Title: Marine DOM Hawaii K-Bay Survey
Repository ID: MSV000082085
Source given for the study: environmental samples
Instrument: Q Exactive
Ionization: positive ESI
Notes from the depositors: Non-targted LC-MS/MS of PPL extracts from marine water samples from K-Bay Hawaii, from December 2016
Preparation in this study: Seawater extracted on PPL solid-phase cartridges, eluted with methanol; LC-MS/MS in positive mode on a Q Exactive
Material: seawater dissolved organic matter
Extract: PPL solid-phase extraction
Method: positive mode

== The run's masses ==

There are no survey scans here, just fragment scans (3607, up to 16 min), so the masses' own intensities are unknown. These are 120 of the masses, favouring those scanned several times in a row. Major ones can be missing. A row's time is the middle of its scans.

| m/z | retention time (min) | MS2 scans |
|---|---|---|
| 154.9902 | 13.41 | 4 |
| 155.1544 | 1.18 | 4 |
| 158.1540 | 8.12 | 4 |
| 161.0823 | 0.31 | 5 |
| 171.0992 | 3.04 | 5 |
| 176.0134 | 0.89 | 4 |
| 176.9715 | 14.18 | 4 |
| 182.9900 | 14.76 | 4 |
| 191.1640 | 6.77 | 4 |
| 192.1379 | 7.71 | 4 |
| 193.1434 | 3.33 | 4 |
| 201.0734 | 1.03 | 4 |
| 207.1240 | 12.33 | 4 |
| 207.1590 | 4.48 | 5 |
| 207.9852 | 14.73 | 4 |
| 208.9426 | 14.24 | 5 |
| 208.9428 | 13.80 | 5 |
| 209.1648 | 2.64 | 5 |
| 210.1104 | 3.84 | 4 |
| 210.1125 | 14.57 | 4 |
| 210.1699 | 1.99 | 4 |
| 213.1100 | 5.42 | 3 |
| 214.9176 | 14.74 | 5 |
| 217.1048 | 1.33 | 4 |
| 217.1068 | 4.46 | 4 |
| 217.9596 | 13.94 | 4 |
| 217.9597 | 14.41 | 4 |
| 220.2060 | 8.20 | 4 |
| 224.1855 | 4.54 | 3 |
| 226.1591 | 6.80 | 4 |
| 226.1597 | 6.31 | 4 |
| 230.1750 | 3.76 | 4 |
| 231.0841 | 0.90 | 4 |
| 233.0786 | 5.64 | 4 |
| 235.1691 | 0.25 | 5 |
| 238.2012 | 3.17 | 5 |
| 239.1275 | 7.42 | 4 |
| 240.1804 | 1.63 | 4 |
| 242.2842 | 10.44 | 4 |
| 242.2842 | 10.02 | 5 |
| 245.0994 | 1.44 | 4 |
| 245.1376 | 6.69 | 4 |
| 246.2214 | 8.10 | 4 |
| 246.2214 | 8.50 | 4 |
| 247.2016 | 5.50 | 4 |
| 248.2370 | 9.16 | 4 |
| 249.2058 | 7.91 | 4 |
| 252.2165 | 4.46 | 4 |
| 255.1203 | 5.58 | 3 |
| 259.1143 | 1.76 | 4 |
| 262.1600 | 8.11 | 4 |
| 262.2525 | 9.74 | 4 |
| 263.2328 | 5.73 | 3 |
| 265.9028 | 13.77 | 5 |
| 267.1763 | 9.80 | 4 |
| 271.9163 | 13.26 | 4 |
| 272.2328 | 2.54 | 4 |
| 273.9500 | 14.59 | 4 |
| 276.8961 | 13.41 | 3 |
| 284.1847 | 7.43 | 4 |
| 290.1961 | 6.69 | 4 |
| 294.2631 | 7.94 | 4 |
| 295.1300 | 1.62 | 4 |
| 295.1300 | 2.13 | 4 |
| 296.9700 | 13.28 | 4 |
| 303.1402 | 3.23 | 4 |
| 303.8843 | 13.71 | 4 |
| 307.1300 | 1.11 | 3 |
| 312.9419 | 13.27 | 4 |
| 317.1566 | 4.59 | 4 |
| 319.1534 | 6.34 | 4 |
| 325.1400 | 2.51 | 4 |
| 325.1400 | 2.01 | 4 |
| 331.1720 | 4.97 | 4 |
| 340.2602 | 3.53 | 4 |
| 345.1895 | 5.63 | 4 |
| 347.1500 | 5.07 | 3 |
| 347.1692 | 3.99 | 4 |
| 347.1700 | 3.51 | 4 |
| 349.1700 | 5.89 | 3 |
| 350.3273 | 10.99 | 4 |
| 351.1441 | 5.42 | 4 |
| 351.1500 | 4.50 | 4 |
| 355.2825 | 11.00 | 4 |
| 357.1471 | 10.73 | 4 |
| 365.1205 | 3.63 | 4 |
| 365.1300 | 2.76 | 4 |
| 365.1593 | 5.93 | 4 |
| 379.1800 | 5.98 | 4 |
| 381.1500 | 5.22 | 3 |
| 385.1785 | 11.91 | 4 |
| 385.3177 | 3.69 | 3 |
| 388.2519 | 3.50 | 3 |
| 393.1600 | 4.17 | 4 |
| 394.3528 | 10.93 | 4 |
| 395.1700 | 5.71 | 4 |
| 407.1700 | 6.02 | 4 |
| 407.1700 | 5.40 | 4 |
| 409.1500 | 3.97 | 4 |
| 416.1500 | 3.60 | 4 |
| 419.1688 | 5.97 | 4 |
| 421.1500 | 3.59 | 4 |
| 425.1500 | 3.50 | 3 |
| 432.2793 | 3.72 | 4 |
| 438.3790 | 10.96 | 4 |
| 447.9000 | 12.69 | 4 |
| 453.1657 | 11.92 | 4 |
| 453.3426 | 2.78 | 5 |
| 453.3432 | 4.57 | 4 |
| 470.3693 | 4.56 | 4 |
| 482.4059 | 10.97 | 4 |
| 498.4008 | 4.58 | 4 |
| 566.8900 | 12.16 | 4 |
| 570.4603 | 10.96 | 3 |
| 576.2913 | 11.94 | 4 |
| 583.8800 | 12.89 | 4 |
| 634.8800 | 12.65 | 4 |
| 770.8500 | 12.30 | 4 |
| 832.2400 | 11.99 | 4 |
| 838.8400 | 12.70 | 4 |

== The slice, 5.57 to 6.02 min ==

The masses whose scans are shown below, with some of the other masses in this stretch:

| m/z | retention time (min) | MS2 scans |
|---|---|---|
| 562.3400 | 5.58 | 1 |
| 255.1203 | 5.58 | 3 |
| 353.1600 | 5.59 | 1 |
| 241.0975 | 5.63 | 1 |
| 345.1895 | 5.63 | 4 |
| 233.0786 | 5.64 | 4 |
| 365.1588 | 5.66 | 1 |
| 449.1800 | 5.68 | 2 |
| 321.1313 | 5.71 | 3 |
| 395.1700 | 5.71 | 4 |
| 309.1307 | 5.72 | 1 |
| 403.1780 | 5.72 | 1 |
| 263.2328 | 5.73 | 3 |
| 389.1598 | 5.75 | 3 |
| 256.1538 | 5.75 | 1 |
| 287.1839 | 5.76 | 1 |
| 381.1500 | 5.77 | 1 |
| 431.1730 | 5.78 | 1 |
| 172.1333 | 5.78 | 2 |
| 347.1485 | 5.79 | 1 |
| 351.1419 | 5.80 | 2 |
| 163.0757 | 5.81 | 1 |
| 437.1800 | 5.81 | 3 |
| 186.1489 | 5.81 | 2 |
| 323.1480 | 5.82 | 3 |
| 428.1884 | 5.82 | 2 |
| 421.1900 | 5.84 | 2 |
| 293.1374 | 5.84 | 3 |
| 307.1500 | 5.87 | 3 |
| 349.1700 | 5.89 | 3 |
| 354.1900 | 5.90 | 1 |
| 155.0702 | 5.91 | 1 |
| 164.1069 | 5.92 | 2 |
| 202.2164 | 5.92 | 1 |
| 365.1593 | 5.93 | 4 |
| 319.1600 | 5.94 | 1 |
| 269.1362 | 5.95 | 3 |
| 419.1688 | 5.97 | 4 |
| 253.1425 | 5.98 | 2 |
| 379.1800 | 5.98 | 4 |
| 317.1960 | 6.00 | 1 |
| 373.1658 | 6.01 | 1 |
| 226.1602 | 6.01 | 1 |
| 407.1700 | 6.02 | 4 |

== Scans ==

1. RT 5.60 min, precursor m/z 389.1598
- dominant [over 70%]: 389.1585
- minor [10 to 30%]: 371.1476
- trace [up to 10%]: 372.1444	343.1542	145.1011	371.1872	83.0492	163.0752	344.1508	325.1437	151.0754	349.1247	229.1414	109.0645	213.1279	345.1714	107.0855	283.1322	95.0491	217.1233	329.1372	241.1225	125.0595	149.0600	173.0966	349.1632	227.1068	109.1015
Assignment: C21H25O7+; most likely C21H24O7 as [M+H]+. No structure assigned.
Assigned peaks: 389.1585 = precursor; 371.1476 = C21H23O6+ loss of H2O; 345.1714 = C20H25O5+ loss of CO2; 343.1542 = C20H23O5+ loss of CH2O2; 329.1372 = C19H21O5+ loss of C2H4O2; 325.1437 = C20H21O4+ loss of CH2O2 + H2O; 283.1322 = C18H19O3+; 241.1225 = C16H17O2+; 227.1068 = C15H15O2+; 217.1233 = C14H17O2+; 213.1279 = C15H17O+; 173.0966 = C12H13O+; 163.0752 = C10H11O2+; 151.0754 = C9H11O2+; 149.0600 = C9H9O2+; 145.1011 = C11H13+; 125.0595 = C7H9O2+; 109.1015 = C8H13+; 109.0645 = C7H9O+; 107.0855 = C8H11+; 95.0491 = C6H7O+; 83.0492 = C5H7O+

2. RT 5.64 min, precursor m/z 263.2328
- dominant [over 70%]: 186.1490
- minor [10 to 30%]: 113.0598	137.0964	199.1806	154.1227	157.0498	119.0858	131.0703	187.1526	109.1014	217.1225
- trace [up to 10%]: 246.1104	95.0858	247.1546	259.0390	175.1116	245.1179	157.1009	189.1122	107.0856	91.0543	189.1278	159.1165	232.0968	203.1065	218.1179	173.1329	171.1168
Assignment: Formula: undetermined. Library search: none.

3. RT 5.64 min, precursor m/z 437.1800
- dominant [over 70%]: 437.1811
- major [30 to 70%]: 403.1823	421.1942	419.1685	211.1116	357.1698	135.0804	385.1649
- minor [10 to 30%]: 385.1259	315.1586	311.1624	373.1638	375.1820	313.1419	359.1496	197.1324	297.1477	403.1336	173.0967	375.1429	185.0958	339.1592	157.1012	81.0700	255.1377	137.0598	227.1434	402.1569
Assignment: Best ion formula, uncertain: C22H29O9+.
Assigned peaks: 437.1811 = precursor; 419.1685 = C22H27O8+ loss of H2O; 385.1259 = C21H21O7+; 375.1820 = C21H27O6+ loss of CH2O3; 375.1429 = C20H23O7+ loss of C2H6O2; 373.1638 = C21H25O6+ loss of CH2O2 + H2O; 359.1496 = C20H23O6+ loss of C2H6O3; 357.1698 = C21H25O5+ loss of CH4O4; 339.1592 = C21H23O4+; 315.1586 = C19H23O4+; 313.1419 = C19H21O4+; 311.1624 = C20H23O3+; 297.1477 = C19H21O3+; 255.1377 = C17H19O2+; 227.1434 = C16H19O+; 211.1116 = C15H15O+; 197.1324 = C15H17+; 185.0958 = C13H13O+; 173.0967 = C12H13O+; 157.1012 = C12H13+; 137.0598 = C8H9O2+; 135.0804 = C9H11O+; 81.0700 = C6H9+
Ranked candidates for C22H28O9 [M+H]+: holocanthone, CC(=O)OC1C(=O)OC2CC3C(C)=CC(=O)C(O)C3(C)C3C4(O)OCC23C1C(C)C4O, p=38%; other, p=62%

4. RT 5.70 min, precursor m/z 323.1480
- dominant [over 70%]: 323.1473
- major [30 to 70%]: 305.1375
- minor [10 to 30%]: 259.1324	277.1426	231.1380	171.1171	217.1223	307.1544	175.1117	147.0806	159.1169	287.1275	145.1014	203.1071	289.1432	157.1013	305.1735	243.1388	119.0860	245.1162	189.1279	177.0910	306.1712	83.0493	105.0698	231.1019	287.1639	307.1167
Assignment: The ion is C17H23O6+.
Assigned peaks: 323.1473 = precursor; 307.1167 = C16H19O6+ loss of CH4; 305.1375 = C17H21O5+ loss of H2O; 287.1275 = C17H19O4+ loss of 2 H2O; 277.1426 = C16H21O4+ loss of CH2O2; 259.1324 = C16H19O3+ loss of CH2O2 + H2O; 245.1162 = C15H17O3+ loss of C2H6O3; 243.1388 = C16H19O2+ loss of CH4O4; 231.1380 = C15H19O2+ loss of C2H4O4; 231.1019 = C14H15O3+ loss of C3H8O3; 217.1223 = C14H17O2+; 203.1071 = C13H15O2+; 189.1279 = C13H17O+; 177.0910 = C11H13O2+; 175.1117 = C12H15O+; 171.1171 = C13H15+; 159.1169 = C12H15+; 157.1013 = C12H13+; 147.0806 = C10H11O+; 145.1014 = C11H13+; 119.0860 = C9H11+; 105.0698 = C8H9+; 83.0493 = C5H7O+

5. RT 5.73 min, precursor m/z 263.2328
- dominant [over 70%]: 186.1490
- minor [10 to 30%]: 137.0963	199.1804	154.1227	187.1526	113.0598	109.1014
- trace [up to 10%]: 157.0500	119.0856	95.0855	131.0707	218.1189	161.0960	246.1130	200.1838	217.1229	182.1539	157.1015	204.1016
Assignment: Formula candidates: C13H31N2O3+ 0.09. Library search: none.

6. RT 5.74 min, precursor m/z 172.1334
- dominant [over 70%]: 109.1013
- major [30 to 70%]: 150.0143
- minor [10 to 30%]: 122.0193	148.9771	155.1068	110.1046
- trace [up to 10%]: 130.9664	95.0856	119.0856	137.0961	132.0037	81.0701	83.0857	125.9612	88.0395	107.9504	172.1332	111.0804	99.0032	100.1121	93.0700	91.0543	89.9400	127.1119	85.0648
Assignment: C9H18NO2+; most likely C9H14O2 as [M+NH4]+. No structure assigned.
Assigned peaks: 172.1332 = precursor; 155.1068 = C9H15O2+ loss of NH3; 137.0961 = C9H13O+ loss of H2O + NH3; 119.0856 = C9H11+ loss of 2 H2O + NH3; 109.1013 = C8H13+ loss of CH5NO2; 95.0856 = C7H11+ loss of C2H7NO2; 83.0857 = C6H11+ loss of C3H7NO2; 81.0701 = C6H9+ loss of C3H9NO2

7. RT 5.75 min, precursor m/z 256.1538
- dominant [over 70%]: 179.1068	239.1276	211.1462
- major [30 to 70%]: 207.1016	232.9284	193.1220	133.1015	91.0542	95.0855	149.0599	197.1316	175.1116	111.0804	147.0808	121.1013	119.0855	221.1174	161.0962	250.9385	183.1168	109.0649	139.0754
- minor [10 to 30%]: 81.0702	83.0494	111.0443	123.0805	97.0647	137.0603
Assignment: Best ion formula, uncertain: C13H22NO4+.
Assigned peaks: 239.1276 = C13H19O4+ loss of NH3; 221.1174 = C13H17O3+ loss of H2O + NH3; 207.1016 = C12H15O3+; 193.1220 = C12H17O2+ loss of CH5NO2; 179.1068 = C11H15O2+ loss of C2H7NO2; 175.1116 = C12H15O+; 161.0962 = C11H13O+; 147.0808 = C10H11O+; 139.0754 = C8H11O2+; 137.0603 = C8H9O2+; 133.1015 = C10H13+; 123.0805 = C8H11O+; 121.1013 = C9H13+; 119.0855 = C9H11+; 111.0804 = C7H11O+; 111.0443 = C6H7O2+; 109.0649 = C7H9O+; 97.0647 = C6H9O+; 95.0855 = C7H11+; 91.0542 = C7H7+; 83.0494 = C5H7O+; 81.0702 = C6H9+
Ranked candidates for C13H18O4 [M+NH4]+: CC12CCC3C(C1)C(C(=O)O2)C(=O)OC3(C)C, p=13%; other, p=87%

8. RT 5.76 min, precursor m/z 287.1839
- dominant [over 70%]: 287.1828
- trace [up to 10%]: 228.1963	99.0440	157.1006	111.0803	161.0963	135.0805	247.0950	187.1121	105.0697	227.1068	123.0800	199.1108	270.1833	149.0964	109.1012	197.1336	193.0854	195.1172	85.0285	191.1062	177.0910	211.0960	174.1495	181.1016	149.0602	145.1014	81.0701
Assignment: Low-mass fragments fit 157.1006 C12H13+, 145.1014 C11H13+, 109.1012 C8H13+, 105.0697 C8H9+, 85.0285 C4H5O2+, 81.0701 C6H9+. Formula: undetermined. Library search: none.

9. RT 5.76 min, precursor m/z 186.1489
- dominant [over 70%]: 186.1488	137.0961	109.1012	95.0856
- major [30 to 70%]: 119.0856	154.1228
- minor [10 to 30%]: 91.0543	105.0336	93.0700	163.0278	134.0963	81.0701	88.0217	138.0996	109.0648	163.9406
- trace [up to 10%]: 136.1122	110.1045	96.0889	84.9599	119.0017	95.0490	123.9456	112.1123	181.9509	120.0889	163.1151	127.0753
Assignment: C10H20NO2+; most likely C10H19NO2 as [M+H]+. No structure assigned.
Assigned peaks: 186.1488 = precursor; 154.1228 = C9H16NO+ loss of CH4O; 137.0961 = C9H13O+; 136.1122 = C9H14N+; 134.0963 = C9H12N+; 127.0753 = C7H11O2+ loss of C3H9N; 119.0856 = C9H11+; 112.1123 = C7H14N+ loss of C3H6O2; 109.1012 = C8H13+ loss of C2H7NO2; 109.0648 = C7H9O+; 95.0856 = C7H11+ loss of C3H9NO2; 95.0490 = C6H7O+; 93.0700 = C7H9+; 91.0543 = C7H7+; 81.0701 = C6H9+
Ranked candidates for C10H19NO2 [M+H]+: methyl 2-[1-(aminomethyl)cyclohexyl]acetate, COC(=O)CC1(CN)CCCCC1, p=47%; other, p=53%

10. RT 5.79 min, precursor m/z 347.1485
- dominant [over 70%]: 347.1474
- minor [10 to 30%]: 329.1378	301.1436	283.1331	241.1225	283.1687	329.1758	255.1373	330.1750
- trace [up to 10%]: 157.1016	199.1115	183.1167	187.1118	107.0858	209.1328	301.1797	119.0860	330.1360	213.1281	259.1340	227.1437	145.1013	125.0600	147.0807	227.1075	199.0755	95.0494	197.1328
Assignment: Reads as calcium adduct ion (CaC16H28O4Na+).

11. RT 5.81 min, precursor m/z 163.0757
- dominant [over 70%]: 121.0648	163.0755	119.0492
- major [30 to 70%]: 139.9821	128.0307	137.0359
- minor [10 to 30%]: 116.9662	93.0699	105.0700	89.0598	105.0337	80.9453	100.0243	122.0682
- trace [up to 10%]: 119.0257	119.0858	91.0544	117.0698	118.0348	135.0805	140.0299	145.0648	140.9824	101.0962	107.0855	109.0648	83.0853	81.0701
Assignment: C10H11O2+; most likely C10H10O2 as [M+H]+. No structure assigned.
Assigned peaks: 163.0755 = precursor; 145.0648 = C10H9O+ loss of H2O; 135.0805 = C9H11O+ loss of CO; 121.0648 = C8H9O+ loss of C2H2O; 119.0858 = C9H11+ loss of CO2; 119.0492 = C8H7O+ loss of C2H4O; 117.0698 = C9H9+ loss of CH2O2; 105.0700 = C8H9+ loss of C2H2O2; 105.0337 = C7H5O+ loss of C3H6O; 93.0699 = C7H9+ loss of C3H2O2; 91.0544 = C7H7+ loss of C3H4O2

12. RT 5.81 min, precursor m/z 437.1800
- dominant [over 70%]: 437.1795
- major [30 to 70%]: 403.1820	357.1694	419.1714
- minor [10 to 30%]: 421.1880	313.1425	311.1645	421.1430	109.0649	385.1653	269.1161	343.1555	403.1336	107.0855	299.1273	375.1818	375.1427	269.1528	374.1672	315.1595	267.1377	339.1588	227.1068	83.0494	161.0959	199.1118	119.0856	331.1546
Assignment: Best ion formula, uncertain: C22H29O9+.
Assigned peaks: 437.1795 = precursor; 419.1714 = C22H27O8+ loss of H2O; 375.1818 = C21H27O6+ loss of CH2O3; 375.1427 = C20H23O7+ loss of C2H6O2; 357.1694 = C21H25O5+ loss of CH4O4; 343.1555 = C20H23O5+ loss of C2H6O4; 339.1588 = C21H23O4+; 331.1546 = C19H23O5+; 315.1595 = C19H23O4+; 313.1425 = C19H21O4+; 311.1645 = C20H23O3+; 299.1273 = C18H19O4+; 269.1528 = C18H21O2+; 269.1161 = C17H17O3+; 267.1377 = C18H19O2+; 227.1068 = C15H15O2+; 199.1118 = C14H15O+; 161.0959 = C11H13O+; 119.0856 = C9H11+; 109.0649 = C7H9O+; 107.0855 = C8H11+; 83.0494 = C5H7O+
Ranked candidates for C22H28O9 [M+H]+: holocanthone, CC(=O)OC1C(=O)OC2CC3C(C)=CC(=O)C(O)C3(C)C3C4(O)OCC23C1C(C)C4O, p=29%; Samaderine X, CC(=O)OC1C(=O)OC2CC3C(C)=CC(=O)C(O)C3(C)C3C(O)C(O)C4(C)OCC23C14, p=8%; other, p=63%

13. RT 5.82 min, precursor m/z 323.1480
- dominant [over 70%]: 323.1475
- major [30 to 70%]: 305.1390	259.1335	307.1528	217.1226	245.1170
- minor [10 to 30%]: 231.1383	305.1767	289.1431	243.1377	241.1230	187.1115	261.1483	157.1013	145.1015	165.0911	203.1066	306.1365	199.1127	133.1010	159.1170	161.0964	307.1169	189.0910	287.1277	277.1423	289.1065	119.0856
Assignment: C17H23O6+; most likely C17H22O6 as [M+H]+. No structure assigned.
Assigned peaks: 323.1475 = precursor; 307.1169 = C16H19O6+ loss of CH4; 305.1390 = C17H21O5+ loss of H2O; 289.1065 = C16H17O5+; 287.1277 = C17H19O4+ loss of 2 H2O; 277.1423 = C16H21O4+ loss of CH2O2; 261.1483 = C16H21O3+ loss of CH2O3; 259.1335 = C16H19O3+ loss of CH2O2 + H2O; 245.1170 = C15H17O3+ loss of C2H6O3; 243.1377 = C16H19O2+ loss of CH4O4; 241.1230 = C16H17O2+; 231.1383 = C15H19O2+ loss of C2H4O4; 217.1226 = C14H17O2+; 203.1066 = C13H15O2+; 199.1127 = C14H15O+; 189.0910 = C12H13O2+; 187.1115 = C13H15O+; 165.0911 = C10H13O2+; 161.0964 = C11H13O+; 159.1170 = C12H15+; 157.1013 = C12H13+; 145.1015 = C11H13+; 133.1010 = C10H13+; 119.0856 = C9H11+

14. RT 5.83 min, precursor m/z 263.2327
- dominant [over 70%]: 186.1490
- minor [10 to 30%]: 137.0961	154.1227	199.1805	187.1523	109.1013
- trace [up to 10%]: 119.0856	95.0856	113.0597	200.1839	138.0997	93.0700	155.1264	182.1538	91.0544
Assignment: Formula: undetermined. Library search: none.

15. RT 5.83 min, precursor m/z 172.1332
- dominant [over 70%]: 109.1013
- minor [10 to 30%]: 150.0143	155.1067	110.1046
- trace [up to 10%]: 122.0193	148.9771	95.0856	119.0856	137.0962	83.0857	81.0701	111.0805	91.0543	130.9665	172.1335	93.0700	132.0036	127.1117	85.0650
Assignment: C9H18NO2+; most likely C9H14O2 as [M+NH4]+. No structure assigned.
Assigned peaks: 172.1335 = precursor; 155.1067 = C9H15O2+ loss of NH3; 137.0962 = C9H13O+ loss of H2O + NH3; 119.0856 = C9H11+ loss of 2 H2O + NH3; 109.1013 = C8H13+ loss of CH5NO2; 95.0856 = C7H11+ loss of C2H7NO2; 83.0857 = C6H11+ loss of C3H7NO2; 81.0701 = C6H9+ loss of C3H9NO2

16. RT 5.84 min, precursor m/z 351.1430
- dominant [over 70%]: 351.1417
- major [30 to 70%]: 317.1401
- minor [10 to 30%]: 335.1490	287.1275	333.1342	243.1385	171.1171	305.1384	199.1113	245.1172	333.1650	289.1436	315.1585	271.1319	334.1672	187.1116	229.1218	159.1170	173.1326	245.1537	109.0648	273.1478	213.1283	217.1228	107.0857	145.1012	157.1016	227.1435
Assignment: Best ion formula, uncertain: C18H23O7+. May be an in-source fragment.
Assigned peaks: 351.1417 = precursor; 333.1342 = C18H21O6+ loss of H2O; 305.1384 = C17H21O5+ loss of CH2O2; 289.1436 = C17H21O4+ loss of CH2O3; 287.1275 = C17H19O4+ loss of CH2O2 + H2O; 273.1478 = C17H21O3+ loss of CH2O4; 271.1319 = C17H19O3+ loss of CH4O4; 245.1537 = C16H21O2+; 245.1172 = C15H17O3+; 243.1385 = C16H19O2+; 229.1218 = C15H17O2+; 227.1435 = C16H19O+; 217.1228 = C14H17O2+; 213.1283 = C15H17O+; 199.1113 = C14H15O+; 187.1116 = C13H15O+; 173.1326 = C13H17+; 171.1171 = C13H15+; 159.1170 = C12H15+; 157.1016 = C12H13+; 145.1012 = C11H13+; 109.0648 = C7H9O+; 107.0857 = C8H11+

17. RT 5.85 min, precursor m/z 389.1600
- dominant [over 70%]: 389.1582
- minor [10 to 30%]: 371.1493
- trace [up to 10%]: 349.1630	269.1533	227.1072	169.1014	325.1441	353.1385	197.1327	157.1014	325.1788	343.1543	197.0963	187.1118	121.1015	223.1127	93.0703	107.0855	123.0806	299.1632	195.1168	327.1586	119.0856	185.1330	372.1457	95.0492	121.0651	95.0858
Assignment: Best ion formula, uncertain: C21H25O7+. A better scan would help confirm this.
Assigned peaks: 389.1582 = precursor; 371.1493 = C21H23O6+ loss of H2O; 353.1385 = C21H21O5+ loss of 2 H2O; 343.1543 = C20H23O5+ loss of CH2O2; 327.1586 = C20H23O4+ loss of CH2O3; 325.1441 = C20H21O4+ loss of CH2O2 + H2O; 299.1632 = C19H23O3+ loss of C2H2O4; 269.1533 = C18H21O2+; 227.1072 = C15H15O2+; 223.1127 = C16H15O+; 197.1327 = C15H17+; 197.0963 = C14H13O+; 195.1168 = C15H15+; 187.1118 = C13H15O+; 185.1330 = C14H17+; 169.1014 = C13H13+; 157.1014 = C12H13+; 123.0806 = C8H11O+; 121.1015 = C9H13+; 121.0651 = C8H9O+; 119.0856 = C9H11+; 107.0855 = C8H11+; 95.0858 = C7H11+; 95.0492 = C6H7O+; 93.0703 = C7H9+

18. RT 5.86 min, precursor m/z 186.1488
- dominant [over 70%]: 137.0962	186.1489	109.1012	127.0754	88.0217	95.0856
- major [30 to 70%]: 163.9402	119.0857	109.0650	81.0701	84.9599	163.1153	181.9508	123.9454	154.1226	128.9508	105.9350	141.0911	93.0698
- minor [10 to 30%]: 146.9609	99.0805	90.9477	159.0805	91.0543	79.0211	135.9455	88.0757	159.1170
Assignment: C10H20NO2+; most likely C10H19NO2 as [M+H]+. No structure assigned.
Assigned peaks: 186.1489 = precursor; 154.1226 = C9H16NO+ loss of CH4O; 141.0911 = C8H13O2+ loss of C2H7N; 137.0962 = C9H13O+; 127.0754 = C7H11O2+ loss of C3H9N; 119.0857 = C9H11+; 109.1012 = C8H13+ loss of C2H7NO2; 109.0650 = C7H9O+; 99.0805 = C6H11O+ loss of C4H9NO; 95.0856 = C7H11+ loss of C3H9NO2; 93.0698 = C7H9+; 91.0543 = C7H7+; 88.0757 = C4H10NO+ loss of C6H10O; 81.0701 = C6H9+
Ranked candidates for C10H19NO2 [M+H]+: methyl 2-[1-(aminomethyl)cyclohexyl]acetate, COC(=O)CC1(CN)CCCCC1, p=47%; other, p=53%

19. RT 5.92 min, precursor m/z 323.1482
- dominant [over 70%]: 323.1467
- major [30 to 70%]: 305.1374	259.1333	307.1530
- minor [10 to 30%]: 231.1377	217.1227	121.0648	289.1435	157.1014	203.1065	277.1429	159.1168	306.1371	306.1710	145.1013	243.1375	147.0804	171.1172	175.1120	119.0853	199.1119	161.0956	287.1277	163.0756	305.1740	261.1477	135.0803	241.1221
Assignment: C17H23O6+; most likely C17H22O6 as [M+H]+. No structure assigned.
Assigned peaks: 323.1467 = precursor; 305.1374 = C17H21O5+ loss of H2O; 287.1277 = C17H19O4+ loss of 2 H2O; 277.1429 = C16H21O4+ loss of CH2O2; 261.1477 = C16H21O3+ loss of CH2O3; 259.1333 = C16H19O3+ loss of CH2O2 + H2O; 243.1375 = C16H19O2+ loss of CH4O4; 241.1221 = C16H17O2+; 231.1377 = C15H19O2+ loss of C2H4O4; 217.1227 = C14H17O2+; 203.1065 = C13H15O2+; 199.1119 = C14H15O+; 175.1120 = C12H15O+; 171.1172 = C13H15+; 163.0756 = C10H11O2+; 161.0956 = C11H13O+; 159.1168 = C12H15+; 157.1014 = C12H13+; 147.0804 = C10H11O+; 145.1013 = C11H13+; 135.0803 = C9H11O+; 121.0648 = C8H9O+; 119.0853 = C9H11+

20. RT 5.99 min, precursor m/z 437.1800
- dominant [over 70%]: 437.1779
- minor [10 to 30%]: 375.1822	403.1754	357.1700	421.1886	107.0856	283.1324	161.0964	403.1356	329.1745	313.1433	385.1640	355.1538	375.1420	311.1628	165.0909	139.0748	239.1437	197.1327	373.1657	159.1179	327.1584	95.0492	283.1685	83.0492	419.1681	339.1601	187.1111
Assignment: Best ion formula, uncertain: C22H29O9+.
Assigned peaks: 437.1779 = precursor; 419.1681 = C22H27O8+ loss of H2O; 375.1822 = C21H27O6+ loss of CH2O3; 375.1420 = C20H23O7+ loss of C2H6O2; 373.1657 = C21H25O6+ loss of CH2O2 + H2O; 357.1700 = C21H25O5+ loss of CH4O4; 355.1538 = C21H23O5+; 339.1601 = C21H23O4+; 329.1745 = C20H25O4+; 327.1584 = C20H23O4+; 313.1433 = C19H21O4+; 311.1628 = C20H23O3+; 283.1685 = C19H23O2+; 283.1324 = C18H19O3+; 239.1437 = C17H19O+; 197.1327 = C15H17+; 187.1111 = C13H15O+; 165.0909 = C10H13O2+; 161.0964 = C11H13O+; 159.1179 = C12H15+; 139.0748 = C8H11O2+; 107.0856 = C8H11+; 95.0492 = C6H7O+; 83.0492 = C5H7O+

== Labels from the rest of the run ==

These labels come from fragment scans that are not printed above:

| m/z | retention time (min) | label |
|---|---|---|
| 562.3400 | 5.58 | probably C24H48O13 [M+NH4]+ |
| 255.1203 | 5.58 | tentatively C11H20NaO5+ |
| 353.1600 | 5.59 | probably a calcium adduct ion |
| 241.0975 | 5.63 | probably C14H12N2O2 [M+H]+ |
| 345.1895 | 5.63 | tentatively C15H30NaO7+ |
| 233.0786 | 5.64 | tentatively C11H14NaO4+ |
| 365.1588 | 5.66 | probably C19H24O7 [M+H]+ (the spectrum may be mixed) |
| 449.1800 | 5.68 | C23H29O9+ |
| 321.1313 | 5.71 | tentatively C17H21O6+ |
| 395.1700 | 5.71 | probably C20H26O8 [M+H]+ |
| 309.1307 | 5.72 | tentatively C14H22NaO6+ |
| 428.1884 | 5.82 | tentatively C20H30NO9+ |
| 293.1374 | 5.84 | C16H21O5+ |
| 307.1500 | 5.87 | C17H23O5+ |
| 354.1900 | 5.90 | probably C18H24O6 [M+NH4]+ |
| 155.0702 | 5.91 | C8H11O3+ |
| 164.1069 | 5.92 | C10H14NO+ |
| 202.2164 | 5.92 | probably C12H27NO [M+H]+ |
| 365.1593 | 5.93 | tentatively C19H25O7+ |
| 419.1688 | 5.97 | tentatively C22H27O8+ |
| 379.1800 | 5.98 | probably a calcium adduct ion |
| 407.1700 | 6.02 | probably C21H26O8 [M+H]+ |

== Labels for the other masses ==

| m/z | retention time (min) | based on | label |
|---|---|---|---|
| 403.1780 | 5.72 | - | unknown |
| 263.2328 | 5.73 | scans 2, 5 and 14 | unknown |
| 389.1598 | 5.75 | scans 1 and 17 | probably C21H24O7 [M+H]+ |
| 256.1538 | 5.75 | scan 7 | tentatively C13H22NO4+ |
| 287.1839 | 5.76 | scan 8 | unknown |
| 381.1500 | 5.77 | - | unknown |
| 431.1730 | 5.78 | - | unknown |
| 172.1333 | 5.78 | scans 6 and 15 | probably C9H14O2 [M+NH4]+ |
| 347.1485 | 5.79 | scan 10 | probably a calcium adduct ion |
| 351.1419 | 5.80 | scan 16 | tentatively C18H23O7+ |
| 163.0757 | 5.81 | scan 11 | probably C10H10O2 [M+H]+ |
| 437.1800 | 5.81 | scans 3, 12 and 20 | tentatively C22H29O9+ |
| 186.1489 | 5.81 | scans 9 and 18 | probably C10H19NO2 [M+H]+ |
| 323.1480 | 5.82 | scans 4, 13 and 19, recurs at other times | probably C17H22O6 [M+H]+ (perhaps background, or a peak's tail) |
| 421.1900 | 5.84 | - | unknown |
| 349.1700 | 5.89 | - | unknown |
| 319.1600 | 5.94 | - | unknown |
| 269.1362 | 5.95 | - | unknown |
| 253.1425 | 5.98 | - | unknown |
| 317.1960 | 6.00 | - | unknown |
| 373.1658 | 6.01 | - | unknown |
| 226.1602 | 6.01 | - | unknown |